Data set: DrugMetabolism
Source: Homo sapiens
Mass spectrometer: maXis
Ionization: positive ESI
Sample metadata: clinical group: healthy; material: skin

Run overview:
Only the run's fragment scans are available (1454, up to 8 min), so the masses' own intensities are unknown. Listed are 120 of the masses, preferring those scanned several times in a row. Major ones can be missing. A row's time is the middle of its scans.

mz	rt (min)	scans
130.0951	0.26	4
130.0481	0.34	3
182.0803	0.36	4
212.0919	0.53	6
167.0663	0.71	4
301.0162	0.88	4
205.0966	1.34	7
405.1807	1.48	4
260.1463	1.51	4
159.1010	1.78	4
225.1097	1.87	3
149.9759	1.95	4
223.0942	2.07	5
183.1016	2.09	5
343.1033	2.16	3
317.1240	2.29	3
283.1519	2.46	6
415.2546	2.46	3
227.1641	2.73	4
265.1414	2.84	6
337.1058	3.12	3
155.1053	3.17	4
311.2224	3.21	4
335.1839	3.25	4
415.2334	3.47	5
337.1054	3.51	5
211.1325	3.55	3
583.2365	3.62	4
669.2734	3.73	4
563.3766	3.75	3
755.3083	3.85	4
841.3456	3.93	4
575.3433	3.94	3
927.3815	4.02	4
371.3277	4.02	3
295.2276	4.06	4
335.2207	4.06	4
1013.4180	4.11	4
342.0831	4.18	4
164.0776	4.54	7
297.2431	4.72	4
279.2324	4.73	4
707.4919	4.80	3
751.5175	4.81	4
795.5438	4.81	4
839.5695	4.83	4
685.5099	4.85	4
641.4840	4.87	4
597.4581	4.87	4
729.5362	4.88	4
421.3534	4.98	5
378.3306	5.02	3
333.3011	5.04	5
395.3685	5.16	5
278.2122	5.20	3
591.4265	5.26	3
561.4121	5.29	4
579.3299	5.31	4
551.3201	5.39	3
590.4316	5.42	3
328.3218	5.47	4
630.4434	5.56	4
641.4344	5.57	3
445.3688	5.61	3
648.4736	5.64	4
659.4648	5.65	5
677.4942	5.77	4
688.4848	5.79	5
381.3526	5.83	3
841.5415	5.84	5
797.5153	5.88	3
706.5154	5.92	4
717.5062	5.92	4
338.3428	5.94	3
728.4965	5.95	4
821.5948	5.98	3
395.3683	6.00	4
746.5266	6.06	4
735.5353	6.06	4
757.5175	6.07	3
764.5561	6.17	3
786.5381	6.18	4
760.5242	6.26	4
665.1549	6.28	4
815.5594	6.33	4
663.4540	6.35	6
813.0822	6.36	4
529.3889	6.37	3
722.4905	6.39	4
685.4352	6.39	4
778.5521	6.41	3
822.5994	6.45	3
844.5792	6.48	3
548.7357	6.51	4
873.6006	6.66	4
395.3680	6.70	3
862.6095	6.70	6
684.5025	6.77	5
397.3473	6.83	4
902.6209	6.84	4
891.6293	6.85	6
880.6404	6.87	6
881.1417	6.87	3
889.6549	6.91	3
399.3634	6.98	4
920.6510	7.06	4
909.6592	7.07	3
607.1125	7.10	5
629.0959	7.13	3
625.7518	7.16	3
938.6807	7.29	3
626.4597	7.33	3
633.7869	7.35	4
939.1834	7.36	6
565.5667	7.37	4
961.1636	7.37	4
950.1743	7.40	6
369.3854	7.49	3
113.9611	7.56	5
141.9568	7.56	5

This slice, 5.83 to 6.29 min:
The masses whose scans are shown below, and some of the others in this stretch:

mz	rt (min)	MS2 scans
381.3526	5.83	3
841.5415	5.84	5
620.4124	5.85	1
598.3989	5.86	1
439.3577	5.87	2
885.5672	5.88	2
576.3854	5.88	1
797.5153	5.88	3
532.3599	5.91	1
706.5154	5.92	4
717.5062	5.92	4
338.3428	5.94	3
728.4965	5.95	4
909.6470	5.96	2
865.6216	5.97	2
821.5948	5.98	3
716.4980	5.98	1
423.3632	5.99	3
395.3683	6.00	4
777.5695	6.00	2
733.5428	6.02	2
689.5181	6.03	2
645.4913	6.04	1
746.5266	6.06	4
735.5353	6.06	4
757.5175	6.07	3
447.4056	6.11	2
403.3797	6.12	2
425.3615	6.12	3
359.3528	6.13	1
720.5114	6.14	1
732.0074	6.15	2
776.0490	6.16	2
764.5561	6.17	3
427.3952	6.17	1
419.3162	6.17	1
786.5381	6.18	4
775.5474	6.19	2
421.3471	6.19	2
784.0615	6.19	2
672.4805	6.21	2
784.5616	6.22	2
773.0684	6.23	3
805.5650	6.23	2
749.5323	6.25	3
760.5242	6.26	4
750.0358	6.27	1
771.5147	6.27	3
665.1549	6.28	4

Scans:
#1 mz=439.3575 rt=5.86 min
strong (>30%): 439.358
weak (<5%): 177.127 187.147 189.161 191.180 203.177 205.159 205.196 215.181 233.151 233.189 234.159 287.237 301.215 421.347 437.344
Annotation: Ion formula probably C30H47O2+.
Peak formulas, by exact mass: m/z 439.358 C30H47O2+ precursor; m/z 421.347 C30H45O+ (H2O lost); m/z 301.215 C20H29O2+ (C10H18 lost); m/z 287.237 C20H31O+ (C10H16O lost); m/z 233.189 C16H25O+; m/z 233.151 C15H21O2+; m/z 205.196 C15H25+; m/z 205.159 C14H21O+; m/z 203.177 C15H23+; m/z 191.180 C14H23+; m/z 189.161 C14H21+; m/z 187.147 C14H19+; m/z 177.127 C12H17O+

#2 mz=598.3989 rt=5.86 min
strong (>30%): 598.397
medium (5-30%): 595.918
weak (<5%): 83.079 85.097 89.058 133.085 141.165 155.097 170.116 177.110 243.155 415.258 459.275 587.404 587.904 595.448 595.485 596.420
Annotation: Fragments with one fitting formula: 141.165 C10H21+, 89.058 C4H9O2+. No confident formula. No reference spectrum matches.

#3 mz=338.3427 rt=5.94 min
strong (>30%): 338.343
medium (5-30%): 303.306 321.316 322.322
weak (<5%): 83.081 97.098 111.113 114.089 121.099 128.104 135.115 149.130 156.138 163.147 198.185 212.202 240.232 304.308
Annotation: A weak lead: FA 22:1 amide, C22H43NO, [M+H]+.
Peak formulas, by exact mass: m/z 338.343 C22H44NO+ precursor; m/z 321.316 C22H41O+ (NH3 lost); m/z 303.306 C22H39+ (H2O + NH3 lost); m/z 240.232 C15H30NO+ (C7H14 lost); m/z 212.202 C13H26NO+ (C9H18 lost); m/z 198.185 C12H24NO+ (C10H20 lost); m/z 163.147 C12H19+; m/z 156.138 C9H18NO+ (C13H26 lost); m/z 135.115 C10H15+

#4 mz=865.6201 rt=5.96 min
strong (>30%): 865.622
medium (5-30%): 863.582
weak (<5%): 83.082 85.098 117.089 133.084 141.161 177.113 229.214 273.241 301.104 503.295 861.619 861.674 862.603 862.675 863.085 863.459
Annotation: Ion formula probably C44H90NaO14+. Another ion of the same compound would help confirm this.

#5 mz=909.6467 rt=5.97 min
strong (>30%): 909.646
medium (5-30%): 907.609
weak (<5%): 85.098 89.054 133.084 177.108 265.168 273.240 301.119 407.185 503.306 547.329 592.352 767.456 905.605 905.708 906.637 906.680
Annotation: Ion formula probably C46H94NaO15+. Another ion of the same compound would help confirm this.

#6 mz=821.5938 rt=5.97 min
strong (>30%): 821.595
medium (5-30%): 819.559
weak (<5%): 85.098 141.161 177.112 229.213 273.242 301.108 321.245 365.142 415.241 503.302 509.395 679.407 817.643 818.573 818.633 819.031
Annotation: The ion is C42H86NaO13+. Another ion of the same compound would help confirm this.

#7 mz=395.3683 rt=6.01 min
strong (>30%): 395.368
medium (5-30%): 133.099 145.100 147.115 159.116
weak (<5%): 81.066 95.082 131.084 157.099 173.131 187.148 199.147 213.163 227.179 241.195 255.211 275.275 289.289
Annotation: Ion formula probably C29H47+.
Peak formulas, by exact mass: m/z 395.368 C29H47+ precursor; m/z 289.289 C21H37+ (C8H10 lost); m/z 275.275 C20H35+ (C9H12 lost); m/z 255.211 C19H27+ (C10H20 lost); m/z 241.195 C18H25+ (C11H22 lost); m/z 227.179 C17H23+ (C12H24 lost); m/z 213.163 C16H21+ (C13H26 lost); m/z 199.147 C15H19+ (C14H28 lost); m/z 187.148 C14H19+; m/z 173.131 C13H17+; m/z 159.116 C12H15+; m/z 157.099 C12H13+; m/z 147.115 C11H15+; m/z 145.100 C11H13+; m/z 133.099 C10H13+; m/z 131.084 C10H11+
Candidates, with the chance of each: Ikshusterol, CCC(CCC(C)C1CCC2C3C(O)C=C4CC(O)CCC4(C)C3CCC12C)C(C)C as [M+H-2H2O]+ (19%); Stigmast-4-ene-3,6-diol, CCC(CCC(C)C1CCC2C3CC(O)C4=CC(O)CCC4(C)C3CCC12C)C(C)C as [M+H-2H2O]+ (4%); CCC(CCC(C)C1CCC2C3C=CC4=CC=CCC4(C)C3CCC12C)C(C)C as [M+H]+ (4%); none of these (73%)

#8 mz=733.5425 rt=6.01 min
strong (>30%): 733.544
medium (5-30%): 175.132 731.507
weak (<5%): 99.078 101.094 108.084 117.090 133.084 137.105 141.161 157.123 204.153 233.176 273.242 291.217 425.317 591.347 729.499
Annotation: The ion is C38H78NaO11+. Another ion of the same compound would help confirm this.

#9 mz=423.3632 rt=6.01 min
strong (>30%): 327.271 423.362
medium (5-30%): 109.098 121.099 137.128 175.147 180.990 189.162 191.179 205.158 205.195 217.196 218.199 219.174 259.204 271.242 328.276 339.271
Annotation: Ion C30H47O+, likely [M+H]+ of C30H46O; structure open.

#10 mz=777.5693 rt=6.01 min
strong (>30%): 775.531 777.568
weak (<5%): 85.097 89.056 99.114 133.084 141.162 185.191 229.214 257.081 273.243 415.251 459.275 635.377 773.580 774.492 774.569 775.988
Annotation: Ion formula probably C40H82NaO12+. Another ion of the same compound would help confirm this.

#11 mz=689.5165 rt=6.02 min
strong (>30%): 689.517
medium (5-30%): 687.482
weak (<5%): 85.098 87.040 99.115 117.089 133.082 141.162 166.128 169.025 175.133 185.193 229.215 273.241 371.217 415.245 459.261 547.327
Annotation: Ion formula probably C36H74NaO10+. Another ion of the same compound would help confirm this.

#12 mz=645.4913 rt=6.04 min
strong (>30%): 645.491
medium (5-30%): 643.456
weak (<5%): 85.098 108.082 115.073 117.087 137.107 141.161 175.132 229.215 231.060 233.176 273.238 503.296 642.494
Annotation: Ion formula probably C34H70NaO9+. Another ion of the same compound would help confirm this.

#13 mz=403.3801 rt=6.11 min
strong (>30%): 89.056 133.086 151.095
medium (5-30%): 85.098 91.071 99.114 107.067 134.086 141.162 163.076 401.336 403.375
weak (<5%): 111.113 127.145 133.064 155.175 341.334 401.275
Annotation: Ion formula probably C24H51O4+. A better scan would help confirm this.
Peak formulas, by exact mass: m/z 403.375 C24H51O4+ precursor; m/z 151.095 C6H15O4+; m/z 141.162 C10H21+
Candidates for C24H50O4 [M+H]+, with the chance of each: 2-[2-(2-octadecoxyethoxy)ethoxy]ethanol, CCCCCCCCCCCCCCCCCCOCCOCCOCCO (24%); none of these (76%)

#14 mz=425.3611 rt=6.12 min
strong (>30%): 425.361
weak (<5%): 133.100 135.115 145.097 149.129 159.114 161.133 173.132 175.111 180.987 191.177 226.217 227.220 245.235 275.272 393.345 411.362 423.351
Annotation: The ion is C24H50NaO4+. Another ion of the same compound would help confirm this.

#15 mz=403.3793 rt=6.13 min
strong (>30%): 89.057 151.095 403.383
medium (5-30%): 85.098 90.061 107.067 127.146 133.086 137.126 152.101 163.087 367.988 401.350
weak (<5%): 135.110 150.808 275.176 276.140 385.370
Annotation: Ion C24H51O4+, likely [M+H]+ of C24H50O4; structure open. A better scan would help confirm this.
Peak formulas, by exact mass: m/z 385.370 C24H49O3+ (H2O lost); m/z 151.095 C6H15O4+
Candidates for C24H50O4 [M+H]+, with the chance of each: 2-[2-(2-octadecoxyethoxy)ethoxy]ethanol, CCCCCCCCCCCCCCCCCCOCCOCCOCCO (29%); 1-[2-[2-(2-nonoxyethoxy)ethoxy]ethoxy]nonane, CCCCCCCCCOCCOCCOCCOCCCCCCCCC (3%); none of these (68%)

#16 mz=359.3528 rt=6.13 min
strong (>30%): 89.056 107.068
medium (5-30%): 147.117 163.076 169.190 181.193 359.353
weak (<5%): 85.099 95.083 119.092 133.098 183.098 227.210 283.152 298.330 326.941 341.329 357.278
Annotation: The ion is C22H47O3+. A better scan would help confirm this. Much of the strong signal is not assigned to this ion.

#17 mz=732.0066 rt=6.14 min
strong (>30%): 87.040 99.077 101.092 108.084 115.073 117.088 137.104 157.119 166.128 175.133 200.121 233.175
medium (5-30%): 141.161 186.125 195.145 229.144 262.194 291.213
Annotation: Fragments with one fitting formula: 141.161 C10H21+. No confident formula. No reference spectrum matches.

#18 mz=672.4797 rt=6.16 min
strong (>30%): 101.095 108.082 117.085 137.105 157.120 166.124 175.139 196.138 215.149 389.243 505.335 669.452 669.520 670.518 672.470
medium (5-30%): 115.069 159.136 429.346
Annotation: Fragments with one fitting formula: 108.082 C7H10N+. No confident formula. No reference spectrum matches.

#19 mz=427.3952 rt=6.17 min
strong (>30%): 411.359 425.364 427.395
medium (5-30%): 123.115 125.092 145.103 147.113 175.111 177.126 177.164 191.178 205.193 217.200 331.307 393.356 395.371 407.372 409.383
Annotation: The ion is C30H51O+. A better scan would help confirm this.

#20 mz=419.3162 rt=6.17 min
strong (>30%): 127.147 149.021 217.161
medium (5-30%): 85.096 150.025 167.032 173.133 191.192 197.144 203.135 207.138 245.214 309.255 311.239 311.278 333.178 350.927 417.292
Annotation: Ion formula probably C26H43O4+. Likely class: Benzene and substituted derivatives.
Peak formulas, by exact mass: m/z 309.255 C23H33+; m/z 207.138 C13H19O2+; m/z 173.133 C13H17+; m/z 167.032 C8H7O4+; m/z 149.021 C8H5O3+; m/z 127.147 C9H19+
Candidates for C26H42O4 [M+H]+, with the chance of each: Diisononyl phthalate, CC(C)CCCCCCOC(=O)c1ccccc1C(=O)OCCCCCCC(C)C (7%); 2-O-heptan-2-yl 1-O-undecyl benzene-1,2-dicarboxylate, CCCCCCCCCCCOC(=O)c1ccccc1C(=O)OC(C)CCCCC (4%); bis(2-ethylheptyl) benzene-1,2-dicarboxylate, CCCCCC(CC)COC(=O)c1ccccc1C(=O)OCC(CC)CCCCC (4%); none of these (85%)

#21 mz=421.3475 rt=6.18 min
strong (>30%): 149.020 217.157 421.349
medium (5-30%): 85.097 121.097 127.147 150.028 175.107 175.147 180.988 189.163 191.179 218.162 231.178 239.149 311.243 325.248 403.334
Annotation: Ion formula probably C30H45O+. A better scan would help confirm this.
Peak formulas, by exact mass: m/z 421.349 C30H45O+ precursor; m/z 403.334 C30H43+ (H2O lost); m/z 325.248 C23H33O+ (C7H12 lost); m/z 217.157 C15H21O+; m/z 191.179 C14H23+; m/z 189.163 C14H21+; m/z 175.147 C13H19+; m/z 127.147 C9H19+
Candidates for C30H46O2 [M+H-H2O]+, with the chance of each: CC(C)C1C(O)CC2(C)CCC3(C)C(=CCC4C5(C)C=CC(=O)C(C)(C)C5CCC43C)C12 (10%); none of these (90%)

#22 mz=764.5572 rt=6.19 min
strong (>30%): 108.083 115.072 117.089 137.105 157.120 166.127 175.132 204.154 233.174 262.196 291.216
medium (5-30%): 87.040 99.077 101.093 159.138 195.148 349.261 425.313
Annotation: A weak lead: HexCer 36:2;O3, C42H79NO9, [M+Na]+. Another ion of the same compound would help confirm this.
Peak formulas, by exact mass: m/z 291.216 C15H31O5+; m/z 233.174 C12H25O4+; m/z 175.132 C9H19O3+; m/z 159.138 C9H19O2+; m/z 157.120 C9H17O2+; m/z 117.089 C6H13O2+

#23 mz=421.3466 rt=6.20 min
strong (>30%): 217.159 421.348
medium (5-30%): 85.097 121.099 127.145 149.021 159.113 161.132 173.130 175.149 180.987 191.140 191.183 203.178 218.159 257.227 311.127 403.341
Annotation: Ion formula probably C30H45O+.

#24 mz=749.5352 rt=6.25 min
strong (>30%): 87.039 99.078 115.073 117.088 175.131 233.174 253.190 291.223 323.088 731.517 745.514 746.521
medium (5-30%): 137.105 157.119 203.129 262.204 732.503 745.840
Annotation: Neutral losses: NH3 to 732.503, H2O to 731.517. No confident formula. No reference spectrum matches.

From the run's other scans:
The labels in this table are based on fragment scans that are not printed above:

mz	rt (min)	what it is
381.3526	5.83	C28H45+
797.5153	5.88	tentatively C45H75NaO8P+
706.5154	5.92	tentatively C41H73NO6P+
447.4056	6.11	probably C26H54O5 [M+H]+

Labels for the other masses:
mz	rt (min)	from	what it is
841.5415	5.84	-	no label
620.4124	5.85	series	likely an ethoxylated polymer, one of a series with steps of C2H4O
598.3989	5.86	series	likely an ethoxylated polymer, one of a series with steps of C2H4O
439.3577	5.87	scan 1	tentatively C30H47O2+
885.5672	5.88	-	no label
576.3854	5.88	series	likely an ethoxylated polymer, one of a series with steps of C2H4O
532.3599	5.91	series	likely an ethoxylated polymer, one of a series with steps of C2H4O
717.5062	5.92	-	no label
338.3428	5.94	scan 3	tentatively FA 22:1 amide, C22H43NO [M+H]+, usually a lab contaminant
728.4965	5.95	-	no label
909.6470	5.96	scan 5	tentatively C46H94NaO15+
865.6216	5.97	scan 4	tentatively C44H90NaO14+
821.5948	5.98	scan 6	probably C42H86NaO13+
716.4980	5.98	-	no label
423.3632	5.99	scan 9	probably C30H46O [M+H]+
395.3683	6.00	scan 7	tentatively C29H47+
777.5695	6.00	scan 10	tentatively C40H82NaO12+
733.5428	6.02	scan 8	probably C38H78NaO11+
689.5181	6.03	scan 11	tentatively C36H74NaO10+
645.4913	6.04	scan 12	tentatively C34H70NaO9+
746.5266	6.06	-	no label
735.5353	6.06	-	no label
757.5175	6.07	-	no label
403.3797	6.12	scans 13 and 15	probably C24H50O4 [M+H]+
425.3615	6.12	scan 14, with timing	probably [M+Na]+ of the molecule that gives 403.3797 (C24H50O4)
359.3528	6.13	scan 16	probably C22H47O3+ (the spectrum may be mixed)
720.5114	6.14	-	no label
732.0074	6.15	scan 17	no label
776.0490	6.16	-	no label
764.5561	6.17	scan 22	tentatively HexCer 36:2;O3, C42H79NO9 [M+Na]+
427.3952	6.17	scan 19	probably C30H51O+
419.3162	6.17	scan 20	tentatively C26H43O4+
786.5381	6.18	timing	probably [M+2Na-H]+ of the molecule that gives 764.5561 (tentatively HexCer 36:2;O3)
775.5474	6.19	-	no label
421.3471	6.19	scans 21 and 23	tentatively C30H45O+
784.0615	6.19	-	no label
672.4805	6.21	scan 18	no label
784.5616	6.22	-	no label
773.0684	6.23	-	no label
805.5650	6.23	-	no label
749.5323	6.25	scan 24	no label
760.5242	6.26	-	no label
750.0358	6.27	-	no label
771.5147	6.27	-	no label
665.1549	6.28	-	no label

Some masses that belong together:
- At 6.12 min, 2 masses probably come from one molecule, C24H50O4: 403.3797 [M+H]+ and 425.3615 [M+Na]+.
- At 6.17 min, 2 masses probably come from one molecule, tentatively HexCer 36:2;O3 (C42H79NO9): 764.5561 [M+Na]+ and 786.5381 [M+2Na-H]+.